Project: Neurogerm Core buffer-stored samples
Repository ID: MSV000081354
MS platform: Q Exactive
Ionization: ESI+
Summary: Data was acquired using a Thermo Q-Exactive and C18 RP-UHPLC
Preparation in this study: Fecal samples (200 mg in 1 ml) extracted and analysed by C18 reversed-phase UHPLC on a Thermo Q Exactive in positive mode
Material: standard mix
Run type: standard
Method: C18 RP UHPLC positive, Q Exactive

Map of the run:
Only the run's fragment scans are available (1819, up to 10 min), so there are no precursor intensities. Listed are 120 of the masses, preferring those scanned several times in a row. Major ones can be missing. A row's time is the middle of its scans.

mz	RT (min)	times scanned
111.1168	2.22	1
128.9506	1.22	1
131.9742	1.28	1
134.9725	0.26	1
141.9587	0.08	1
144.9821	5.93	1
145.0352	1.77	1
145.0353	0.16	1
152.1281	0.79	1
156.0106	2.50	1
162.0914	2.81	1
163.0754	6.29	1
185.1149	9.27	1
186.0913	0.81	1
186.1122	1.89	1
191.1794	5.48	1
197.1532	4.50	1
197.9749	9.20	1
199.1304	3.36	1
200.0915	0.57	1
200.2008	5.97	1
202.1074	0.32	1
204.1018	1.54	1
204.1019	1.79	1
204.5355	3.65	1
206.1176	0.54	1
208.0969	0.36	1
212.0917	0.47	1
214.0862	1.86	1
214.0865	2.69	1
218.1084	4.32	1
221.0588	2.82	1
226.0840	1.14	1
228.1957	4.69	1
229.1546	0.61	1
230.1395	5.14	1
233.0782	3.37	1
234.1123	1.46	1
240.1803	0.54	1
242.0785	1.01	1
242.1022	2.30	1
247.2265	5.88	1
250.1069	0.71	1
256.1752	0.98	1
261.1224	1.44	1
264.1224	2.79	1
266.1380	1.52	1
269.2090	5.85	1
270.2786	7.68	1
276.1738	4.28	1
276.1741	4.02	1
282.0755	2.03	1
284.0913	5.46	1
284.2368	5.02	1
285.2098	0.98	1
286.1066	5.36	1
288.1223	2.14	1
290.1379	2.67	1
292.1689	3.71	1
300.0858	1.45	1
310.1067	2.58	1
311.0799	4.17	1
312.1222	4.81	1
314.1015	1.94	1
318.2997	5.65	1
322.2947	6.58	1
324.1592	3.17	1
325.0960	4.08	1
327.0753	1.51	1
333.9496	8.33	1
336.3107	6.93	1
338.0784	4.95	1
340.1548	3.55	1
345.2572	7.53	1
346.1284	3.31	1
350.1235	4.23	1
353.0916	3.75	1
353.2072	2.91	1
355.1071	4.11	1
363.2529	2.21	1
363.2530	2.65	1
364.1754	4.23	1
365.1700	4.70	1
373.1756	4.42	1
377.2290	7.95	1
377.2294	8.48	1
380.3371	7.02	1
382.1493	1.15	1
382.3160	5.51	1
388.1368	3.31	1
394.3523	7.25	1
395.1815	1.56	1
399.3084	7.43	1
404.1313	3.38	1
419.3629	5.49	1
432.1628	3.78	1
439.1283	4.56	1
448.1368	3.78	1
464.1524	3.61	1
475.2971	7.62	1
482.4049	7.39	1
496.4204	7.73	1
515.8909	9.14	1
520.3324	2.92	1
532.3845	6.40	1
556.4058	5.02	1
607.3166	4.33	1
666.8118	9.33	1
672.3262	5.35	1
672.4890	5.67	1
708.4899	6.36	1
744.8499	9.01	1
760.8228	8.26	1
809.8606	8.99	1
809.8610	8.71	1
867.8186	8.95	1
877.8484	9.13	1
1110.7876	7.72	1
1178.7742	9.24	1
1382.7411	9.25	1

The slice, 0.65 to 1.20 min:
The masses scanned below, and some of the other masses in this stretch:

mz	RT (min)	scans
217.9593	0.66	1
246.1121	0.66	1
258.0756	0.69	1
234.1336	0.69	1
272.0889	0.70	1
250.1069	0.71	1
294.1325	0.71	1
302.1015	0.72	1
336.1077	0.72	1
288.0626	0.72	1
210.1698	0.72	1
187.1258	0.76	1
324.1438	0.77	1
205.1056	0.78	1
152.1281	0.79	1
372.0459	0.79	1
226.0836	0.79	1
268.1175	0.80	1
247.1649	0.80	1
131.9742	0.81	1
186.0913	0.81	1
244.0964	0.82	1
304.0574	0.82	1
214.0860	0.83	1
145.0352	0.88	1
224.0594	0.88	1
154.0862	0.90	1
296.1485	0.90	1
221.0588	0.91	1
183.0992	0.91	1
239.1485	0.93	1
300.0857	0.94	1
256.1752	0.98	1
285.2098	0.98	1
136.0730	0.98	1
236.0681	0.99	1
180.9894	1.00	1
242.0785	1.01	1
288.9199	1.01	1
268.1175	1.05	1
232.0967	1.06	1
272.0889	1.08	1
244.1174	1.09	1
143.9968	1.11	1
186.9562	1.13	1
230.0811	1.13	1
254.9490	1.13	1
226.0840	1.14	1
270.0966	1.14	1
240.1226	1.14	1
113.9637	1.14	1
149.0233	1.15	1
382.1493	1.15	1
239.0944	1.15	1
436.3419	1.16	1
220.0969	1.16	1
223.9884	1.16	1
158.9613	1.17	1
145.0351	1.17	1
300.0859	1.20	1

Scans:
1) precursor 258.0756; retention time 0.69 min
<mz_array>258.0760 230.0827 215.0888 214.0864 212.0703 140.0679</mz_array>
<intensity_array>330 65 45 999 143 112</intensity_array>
Ion formula probably C14H12NO4+.
Annotated peaks:
- m/z 212.0703 C13H10NO2+ (loss of CH2O2)
- m/z 214.0864 C13H12NO2+ (loss of CO2)
- m/z 230.0827 C13H12NO3+ (loss of CO)
- m/z 258.0760 C14H12NO4+ precursor

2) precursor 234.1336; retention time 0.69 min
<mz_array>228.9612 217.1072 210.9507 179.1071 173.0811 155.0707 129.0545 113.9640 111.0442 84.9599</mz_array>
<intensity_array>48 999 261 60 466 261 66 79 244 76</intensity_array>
Composition C10H20NO5+; not identified further.
Annotated peaks:
- m/z 111.0442 C6H7O2+
- m/z 129.0545 C6H9O3+
- m/z 155.0707 C8H11O3+
- m/z 173.0811 C8H13O4+ (loss of C2H7NO)
- m/z 217.1072 C10H17O5+ (loss of NH3)

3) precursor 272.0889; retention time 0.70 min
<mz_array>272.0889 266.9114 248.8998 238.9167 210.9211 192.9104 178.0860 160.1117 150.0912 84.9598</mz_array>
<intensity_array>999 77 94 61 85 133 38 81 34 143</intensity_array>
Composition C10H19KNO5+; not identified further. Another ion of the same compound would help confirm this.

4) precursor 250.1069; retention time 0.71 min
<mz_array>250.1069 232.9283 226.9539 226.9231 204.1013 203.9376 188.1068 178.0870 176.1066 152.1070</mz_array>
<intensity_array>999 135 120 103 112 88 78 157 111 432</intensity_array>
Composition C13H16NO4+; not identified further. A better scan would help confirm this.
Annotated peaks:
- m/z 152.1070 C9H14NO+ (loss of C4H2O3)
- m/z 176.1066 C11H14NO+ (loss of C2H2O3)
- m/z 178.0870 C10H12NO2+ (loss of C3H4O2)
- m/z 188.1068 C12H14NO+ (loss of CH2O3)
- m/z 204.1013 C12H14NO2+ (loss of CH2O2)
- m/z 250.1069 C13H16NO4+ precursor

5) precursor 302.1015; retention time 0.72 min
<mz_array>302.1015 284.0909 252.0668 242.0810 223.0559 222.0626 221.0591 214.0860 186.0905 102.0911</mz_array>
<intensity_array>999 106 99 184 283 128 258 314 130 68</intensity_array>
Ion formula probably C16H16NO5+.
Annotated peaks:
- m/z 186.0905 C12H12NO+
- m/z 214.0860 C13H12NO2+ (loss of C3H4O3)
- m/z 221.0591 C15H9O2+
- m/z 242.0810 C14H12NO3+ (loss of C2H4O2)
- m/z 252.0668 C15H10NO3+
- m/z 284.0909 C16H14NO4+ (loss of H2O)
- m/z 302.1015 C16H16NO5+ precursor

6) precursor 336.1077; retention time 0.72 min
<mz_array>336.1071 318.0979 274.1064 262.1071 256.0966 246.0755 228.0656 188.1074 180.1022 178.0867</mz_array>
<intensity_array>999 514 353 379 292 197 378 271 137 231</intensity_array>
C16H18NO7+; most likely C16H17NO7 as [M+H]+. No structure assigned.
Annotated peaks:
- m/z 178.0867 C10H12NO2+
- m/z 180.1022 C10H14NO2+
- m/z 188.1074 C12H14NO+
- m/z 228.0656 C13H10NO3+
- m/z 246.0755 C13H12NO4+ (loss of C3H6O3)
- m/z 256.0966 C15H14NO3+ (loss of CH4O4)
- m/z 262.1071 C14H16NO4+ (loss of C2H2O3)
- m/z 274.1064 C15H16NO4+ (loss of CH2O3)
- m/z 318.0979 C16H16NO6+ (loss of H2O)
- m/z 336.1071 C16H18NO7+ precursor

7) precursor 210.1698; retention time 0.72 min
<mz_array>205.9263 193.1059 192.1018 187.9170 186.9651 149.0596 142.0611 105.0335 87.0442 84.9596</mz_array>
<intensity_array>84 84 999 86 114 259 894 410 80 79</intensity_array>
Ion formula probably C9H24NO4+. The call may need more than this one scan. Much of the strong signal is not assigned to this ion.

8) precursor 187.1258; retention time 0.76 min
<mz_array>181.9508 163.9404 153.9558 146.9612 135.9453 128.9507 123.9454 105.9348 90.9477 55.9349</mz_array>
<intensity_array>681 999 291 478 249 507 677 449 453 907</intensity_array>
Likely inorganic or metal-containing ion.

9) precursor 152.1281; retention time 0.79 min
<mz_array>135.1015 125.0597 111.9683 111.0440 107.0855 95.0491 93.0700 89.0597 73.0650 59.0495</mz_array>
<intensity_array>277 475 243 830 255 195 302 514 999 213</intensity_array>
Tentatively 2-(2-Ethoxyethoxy)ethanol, CCOCCOCCO (C6H14O3, [M+NH4]+). Much of the strong signal is not assigned to this ion.

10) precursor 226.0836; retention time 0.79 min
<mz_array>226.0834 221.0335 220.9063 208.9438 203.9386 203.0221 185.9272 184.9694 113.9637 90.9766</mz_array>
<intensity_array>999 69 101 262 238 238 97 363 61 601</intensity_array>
No annotation.

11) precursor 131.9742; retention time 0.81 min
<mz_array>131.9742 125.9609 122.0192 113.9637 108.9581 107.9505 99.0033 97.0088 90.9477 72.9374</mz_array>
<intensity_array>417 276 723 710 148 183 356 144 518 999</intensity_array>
Reads as iron adduct ion (FeC2H6NO2+).

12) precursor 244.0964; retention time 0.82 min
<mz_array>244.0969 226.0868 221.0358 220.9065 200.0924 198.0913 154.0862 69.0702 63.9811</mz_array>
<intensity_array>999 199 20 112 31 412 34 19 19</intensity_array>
C14H14NO3+; most likely C14H13NO3 as [M+H]+. No structure assigned.
Annotated peaks:
- m/z 69.0702 C5H9+
- m/z 198.0913 C13H12NO+ (loss of CH2O2)
- m/z 226.0868 C14H12NO2+ (loss of H2O)
- m/z 244.0969 C14H14NO3+ precursor

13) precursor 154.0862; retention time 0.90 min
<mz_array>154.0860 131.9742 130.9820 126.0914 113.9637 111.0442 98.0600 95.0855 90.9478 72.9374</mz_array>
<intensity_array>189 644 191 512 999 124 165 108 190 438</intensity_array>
Ion formula probably C8H12NO2+. Much of the strong signal is not assigned to this ion.

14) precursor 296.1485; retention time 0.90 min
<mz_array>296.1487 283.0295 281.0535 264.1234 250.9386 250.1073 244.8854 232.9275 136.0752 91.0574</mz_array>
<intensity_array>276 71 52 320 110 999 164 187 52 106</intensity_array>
C15H22NO5+; most likely C15H21NO5 as [M+H]+. No structure assigned.
Annotated peaks:
- m/z 136.0752 C8H10NO+
- m/z 250.1073 C13H16NO4+ (loss of C2H6O)
- m/z 264.1234 C14H18NO4+ (loss of CH4O)
- m/z 296.1487 C15H22NO5+ precursor

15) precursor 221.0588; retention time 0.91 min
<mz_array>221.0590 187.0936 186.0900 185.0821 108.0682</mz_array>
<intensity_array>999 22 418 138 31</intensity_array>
C10H10ClN4+; most likely C10H9ClN4 as [M+H]+. No structure assigned.
Annotated peaks:
- m/z 185.0821 C10H9N4+ (loss of HCl)
- m/z 186.0900 C10H10N4+•
- m/z 221.0590 C10H10ClN4+ precursor
Candidates for C10H9ClN4 [M+H]+, with the chance of each:
- 4-N-(6-chloropyridazin-3-yl)benzene-1,4-diamine, Nc1ccc(Nc2ccc(Cl)nn2)cc1, p=0.18
- 4-N-(5-chloropyrimidin-2-yl)benzene-1,4-diamine, Nc1ccc(Nc2ncc(Cl)cn2)cc1, p=0.04
- Nc1ccc(Nc2nccc(Cl)n2)cc1 (in silico), p=0.03
- something else, p=0.75

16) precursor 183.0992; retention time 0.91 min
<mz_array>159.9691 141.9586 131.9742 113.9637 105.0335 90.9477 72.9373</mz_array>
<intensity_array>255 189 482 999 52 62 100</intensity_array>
Likely inorganic or metal-containing ion.

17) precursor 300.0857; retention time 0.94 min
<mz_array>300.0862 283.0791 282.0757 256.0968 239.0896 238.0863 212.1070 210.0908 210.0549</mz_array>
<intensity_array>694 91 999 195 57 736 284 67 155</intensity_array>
C16H14NO5+; most likely C16H13NO5 as [M+H]+. No structure assigned.
Annotated peaks:
- m/z 210.0549 C13H8NO2+ (loss of C3H6O3)
- m/z 210.0908 C14H12NO+ (loss of C2H2O4)
- m/z 212.1070 C14H14NO+ (loss of C2O4)
- m/z 238.0863 C15H12NO2+ (loss of CH2O3)
- m/z 256.0968 C15H14NO3+ (loss of CO2)
- m/z 282.0757 C16H12NO4+ (loss of H2O)
- m/z 300.0862 C16H14NO5+ precursor

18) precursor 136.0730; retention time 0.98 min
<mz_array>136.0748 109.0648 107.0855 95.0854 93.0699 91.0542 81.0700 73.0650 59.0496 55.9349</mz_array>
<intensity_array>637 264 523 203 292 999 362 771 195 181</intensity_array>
Small ions: 81.0700 C6H9+, 59.0496 C3H7O+.

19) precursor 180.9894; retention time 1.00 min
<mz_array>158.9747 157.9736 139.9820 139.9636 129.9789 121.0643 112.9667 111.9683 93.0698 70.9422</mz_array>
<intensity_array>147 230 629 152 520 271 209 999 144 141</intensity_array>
Likely inorganic or metal-containing ion.

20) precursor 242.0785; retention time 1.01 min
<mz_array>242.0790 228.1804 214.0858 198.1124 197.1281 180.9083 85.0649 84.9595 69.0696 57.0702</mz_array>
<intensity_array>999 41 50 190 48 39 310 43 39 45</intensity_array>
Ion formula probably C12H13NNaO3+. Another ion of the same compound would help confirm this.

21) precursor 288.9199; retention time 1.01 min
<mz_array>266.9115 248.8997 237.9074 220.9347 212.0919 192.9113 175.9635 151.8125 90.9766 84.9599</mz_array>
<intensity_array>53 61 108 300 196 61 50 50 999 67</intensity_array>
Likely inorganic or metal-containing ion.

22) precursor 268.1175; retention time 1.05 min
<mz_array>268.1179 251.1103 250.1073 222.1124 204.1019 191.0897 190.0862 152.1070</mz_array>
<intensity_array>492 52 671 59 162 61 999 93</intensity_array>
C13H18NO5+; most likely C13H17NO5 as [M+H]+. No structure assigned.
Annotated peaks:
- m/z 152.1070 C9H14NO+
- m/z 190.0862 C11H12NO2+ (loss of C2H6O3)
- m/z 204.1019 C12H14NO2+ (loss of CH2O2 + H2O)
- m/z 222.1124 C12H16NO3+ (loss of CH2O2)
- m/z 250.1073 C13H16NO4+ (loss of H2O)
- m/z 268.1179 C13H18NO5+ precursor

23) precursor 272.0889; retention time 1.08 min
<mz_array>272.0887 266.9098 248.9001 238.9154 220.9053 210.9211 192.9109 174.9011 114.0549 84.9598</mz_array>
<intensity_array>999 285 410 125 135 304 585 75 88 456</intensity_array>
Likely inorganic or metal-containing ion.

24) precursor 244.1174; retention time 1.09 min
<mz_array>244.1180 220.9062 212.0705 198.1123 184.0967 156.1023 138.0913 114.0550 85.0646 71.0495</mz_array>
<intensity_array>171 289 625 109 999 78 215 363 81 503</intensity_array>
C11H18NO5+; most likely C11H17NO5 as [M+H]+. No structure assigned.
Annotated peaks:
- m/z 71.0495 C4H7O+
- m/z 85.0646 C5H9O+
- m/z 114.0550 C5H8NO2+
- m/z 138.0913 C8H12NO+
- m/z 156.1023 C8H14NO2+ (loss of C3H4O3)
- m/z 184.0967 C9H14NO3+ (loss of C2H4O2)
- m/z 198.1123 C10H16NO3+ (loss of CH2O2)
- m/z 244.1180 C11H18NO5+ precursor

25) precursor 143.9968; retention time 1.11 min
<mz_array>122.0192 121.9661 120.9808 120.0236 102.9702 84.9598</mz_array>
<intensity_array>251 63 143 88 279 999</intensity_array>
Likely inorganic or metal-containing ion.

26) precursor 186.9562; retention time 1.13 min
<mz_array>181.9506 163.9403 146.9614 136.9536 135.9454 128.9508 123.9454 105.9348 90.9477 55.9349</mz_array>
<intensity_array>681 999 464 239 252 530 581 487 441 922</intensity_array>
Likely inorganic or metal-containing ion.

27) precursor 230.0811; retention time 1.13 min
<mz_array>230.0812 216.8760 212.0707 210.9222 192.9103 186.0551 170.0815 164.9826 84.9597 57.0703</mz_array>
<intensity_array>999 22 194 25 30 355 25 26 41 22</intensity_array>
Ion formula probably C13H12NO3+.
Annotated peaks:
- m/z 186.0551 C11H8NO2+ (loss of C2H4O)
- m/z 212.0707 C13H10NO2+ (loss of H2O)
- m/z 230.0812 C13H12NO3+ precursor

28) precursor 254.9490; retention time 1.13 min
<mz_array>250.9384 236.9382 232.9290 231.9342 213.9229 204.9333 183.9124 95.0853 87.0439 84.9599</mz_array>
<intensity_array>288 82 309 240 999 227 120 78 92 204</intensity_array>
Likely inorganic or metal-containing ion.

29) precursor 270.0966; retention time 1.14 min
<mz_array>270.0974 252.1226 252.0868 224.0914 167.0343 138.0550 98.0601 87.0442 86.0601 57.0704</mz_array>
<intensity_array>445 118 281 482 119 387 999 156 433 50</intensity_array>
C12H16NO6+; most likely C12H15NO6 as [M+H]+. No structure assigned.
Annotated peaks:
- m/z 57.0704 C4H9+
- m/z 86.0601 C4H8NO+
- m/z 87.0442 C4H7O2+
- m/z 98.0601 C5H8NO+
- m/z 138.0550 C7H8NO2+
- m/z 167.0343 C8H7O4+
- m/z 224.0914 C11H14NO4+ (loss of CH2O2)
- m/z 252.0868 C12H14NO5+ (loss of H2O)
- m/z 270.0974 C12H16NO6+ precursor

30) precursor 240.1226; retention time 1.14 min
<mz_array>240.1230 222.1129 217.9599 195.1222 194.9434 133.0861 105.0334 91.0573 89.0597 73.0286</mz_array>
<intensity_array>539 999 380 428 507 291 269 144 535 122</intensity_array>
Ion formula probably C12H18NO4+.
Annotated peaks:
- m/z 73.0286 C3H5O2+
- m/z 89.0597 C4H9O2+
- m/z 105.0334 C7H5O+
- m/z 133.0861 C6H13O3+
- m/z 222.1129 C12H16NO3+ (loss of H2O)
- m/z 240.1230 C12H18NO4+ precursor

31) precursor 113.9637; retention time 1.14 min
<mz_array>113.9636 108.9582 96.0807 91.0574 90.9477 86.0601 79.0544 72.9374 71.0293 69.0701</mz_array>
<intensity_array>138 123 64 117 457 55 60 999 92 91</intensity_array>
Reads as iron adduct ion (FeC2H4NO+).

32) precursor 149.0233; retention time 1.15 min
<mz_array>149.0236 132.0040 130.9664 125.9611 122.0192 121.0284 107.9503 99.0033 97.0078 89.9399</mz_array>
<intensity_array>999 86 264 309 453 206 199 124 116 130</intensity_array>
Ion formula probably C8H5O3+. The call may need more than this one scan.

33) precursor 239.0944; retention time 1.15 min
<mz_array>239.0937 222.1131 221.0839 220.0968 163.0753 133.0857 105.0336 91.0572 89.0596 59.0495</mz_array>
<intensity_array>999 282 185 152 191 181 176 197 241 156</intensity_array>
Losses from the precursor: H2O to 221.0839. Small ions: 89.0596 C4H9O2+, 59.0495 C3H7O+. Commonly read as 89.0596 (polyethylene glycol unit), though other structures fit.

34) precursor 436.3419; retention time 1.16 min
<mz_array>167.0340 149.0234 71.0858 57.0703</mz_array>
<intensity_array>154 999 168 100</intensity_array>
C26H46NO4+; most likely C26H42O4 as [M+NH4]+. No structure assigned.
Annotated peaks:
- m/z 57.0703 C4H9+
- m/z 71.0858 C5H11+
- m/z 149.0234 C8H5O3+
- m/z 167.0340 C8H7O4+
Candidates for C26H42O4 [M+NH4]+, with the chance of each:
- Dinonyl phthalate, CCCCCCCCCOC(=O)c1ccccc1C(=O)OCCCCCCCCC, p=0.11
- Octyl decyl phthalate, CCCCCCCCCCOC(=O)c1ccccc1C(=O)OCCCCCCCC, p=0.05
- 1-O-heptyl 2-O-undecyl benzene-1,2-dicarboxylate, CCCCCCCCCCCOC(=O)c1ccccc1C(=O)OCCCCCCC, p=0.04
- bis(2-ethylheptyl) benzene-1,2-dicarboxylate, CCCCCC(CC)COC(=O)c1ccccc1C(=O)OCC(CC)CCCCC, p=0.03
- something else, p=0.77

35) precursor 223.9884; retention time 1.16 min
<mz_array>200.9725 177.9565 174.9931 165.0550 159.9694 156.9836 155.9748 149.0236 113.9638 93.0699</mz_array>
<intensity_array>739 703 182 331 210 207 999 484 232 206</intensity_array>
Likely inorganic or metal-containing ion.

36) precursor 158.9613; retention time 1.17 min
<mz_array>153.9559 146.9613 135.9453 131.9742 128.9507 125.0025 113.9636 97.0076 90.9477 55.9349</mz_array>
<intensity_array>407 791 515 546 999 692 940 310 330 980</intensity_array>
Likely salt cluster ion.

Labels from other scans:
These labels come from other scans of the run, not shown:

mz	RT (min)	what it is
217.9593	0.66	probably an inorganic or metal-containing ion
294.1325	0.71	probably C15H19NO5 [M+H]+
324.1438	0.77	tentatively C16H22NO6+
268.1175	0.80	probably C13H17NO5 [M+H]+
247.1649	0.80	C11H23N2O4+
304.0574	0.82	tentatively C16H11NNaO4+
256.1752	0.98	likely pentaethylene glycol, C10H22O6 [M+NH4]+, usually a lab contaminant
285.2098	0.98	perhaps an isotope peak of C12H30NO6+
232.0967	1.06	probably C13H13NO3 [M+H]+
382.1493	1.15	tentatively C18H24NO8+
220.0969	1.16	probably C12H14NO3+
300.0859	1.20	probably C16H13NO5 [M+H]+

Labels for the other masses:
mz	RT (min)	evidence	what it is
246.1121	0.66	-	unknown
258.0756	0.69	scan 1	tentatively C14H12NO4+
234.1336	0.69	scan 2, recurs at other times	C10H20NO5+ (perhaps background, or a peak's tail)
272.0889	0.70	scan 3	probably C10H19KNO5+
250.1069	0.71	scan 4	probably C13H16NO4+
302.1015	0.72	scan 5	tentatively C16H16NO5+
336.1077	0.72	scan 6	probably C16H17NO7 [M+H]+
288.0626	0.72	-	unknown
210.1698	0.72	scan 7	tentatively C9H24NO4+ (the spectrum may be mixed)
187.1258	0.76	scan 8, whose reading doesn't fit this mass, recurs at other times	unknown (perhaps background, or a peak's tail)
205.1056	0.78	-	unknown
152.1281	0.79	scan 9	tentatively 2-(2-Ethoxyethoxy)ethanol, C6H14O3 [M+NH4]+ (the spectrum may be mixed), usually a lab contaminant
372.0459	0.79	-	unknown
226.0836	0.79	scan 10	unknown
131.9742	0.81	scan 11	probably an iron adduct ion
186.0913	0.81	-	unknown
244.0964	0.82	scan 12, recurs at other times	probably C14H13NO3 [M+H]+ (perhaps background, or a peak's tail)
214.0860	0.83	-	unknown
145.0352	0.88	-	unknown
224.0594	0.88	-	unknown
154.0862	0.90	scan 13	tentatively C8H12NO2+ (the spectrum may be mixed)
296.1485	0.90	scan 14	probably C15H21NO5 [M+H]+
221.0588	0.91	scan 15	probably C10H9ClN4 [M+H]+
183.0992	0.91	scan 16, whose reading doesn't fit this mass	unknown
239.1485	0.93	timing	probably [M+H]+ of the molecule that gives 256.1752 (likely pentaethylene glycol), usually a lab contaminant
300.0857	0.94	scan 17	probably C16H13NO5 [M+H]+
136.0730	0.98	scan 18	unknown
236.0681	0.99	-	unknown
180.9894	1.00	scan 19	probably an inorganic or metal-containing ion
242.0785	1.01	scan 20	tentatively C12H13NNaO3+
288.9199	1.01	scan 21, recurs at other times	probably an inorganic or metal-containing ion (perhaps background, or a peak's tail)
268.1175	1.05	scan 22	probably C13H17NO5 [M+H]+
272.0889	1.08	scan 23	probably an inorganic or metal-containing ion
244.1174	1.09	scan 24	probably C11H17NO5 [M+H]+
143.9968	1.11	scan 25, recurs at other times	probably an inorganic or metal-containing ion (perhaps background, or a peak's tail)
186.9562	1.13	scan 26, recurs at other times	probably an inorganic or metal-containing ion (perhaps background, or a peak's tail)
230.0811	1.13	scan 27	tentatively C13H12NO3+
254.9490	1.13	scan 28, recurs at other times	probably an inorganic or metal-containing ion (perhaps background, or a peak's tail)
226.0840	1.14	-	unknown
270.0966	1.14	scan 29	probably C12H15NO6 [M+H]+
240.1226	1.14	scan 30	tentatively C12H18NO4+
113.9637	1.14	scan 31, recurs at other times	probably an iron adduct ion (perhaps background, or a peak's tail)
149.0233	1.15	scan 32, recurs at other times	tentatively C8H5O3+ (perhaps background, or a peak's tail)
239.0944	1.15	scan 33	unknown
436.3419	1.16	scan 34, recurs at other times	probably C26H42O4 [M+NH4]+ (perhaps background, or a peak's tail)
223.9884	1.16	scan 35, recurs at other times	probably an inorganic or metal-containing ion (perhaps background, or a peak's tail)
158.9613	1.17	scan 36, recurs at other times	probably a salt cluster ion (perhaps background, or a peak's tail)
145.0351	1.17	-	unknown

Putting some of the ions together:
- At 0.98 min, 2 masses probably come from one molecule, likely pentaethylene glycol (C10H22O6), usually a lab contaminant: 256.1752 [M+NH4]+ and 239.1485 [M+H]+.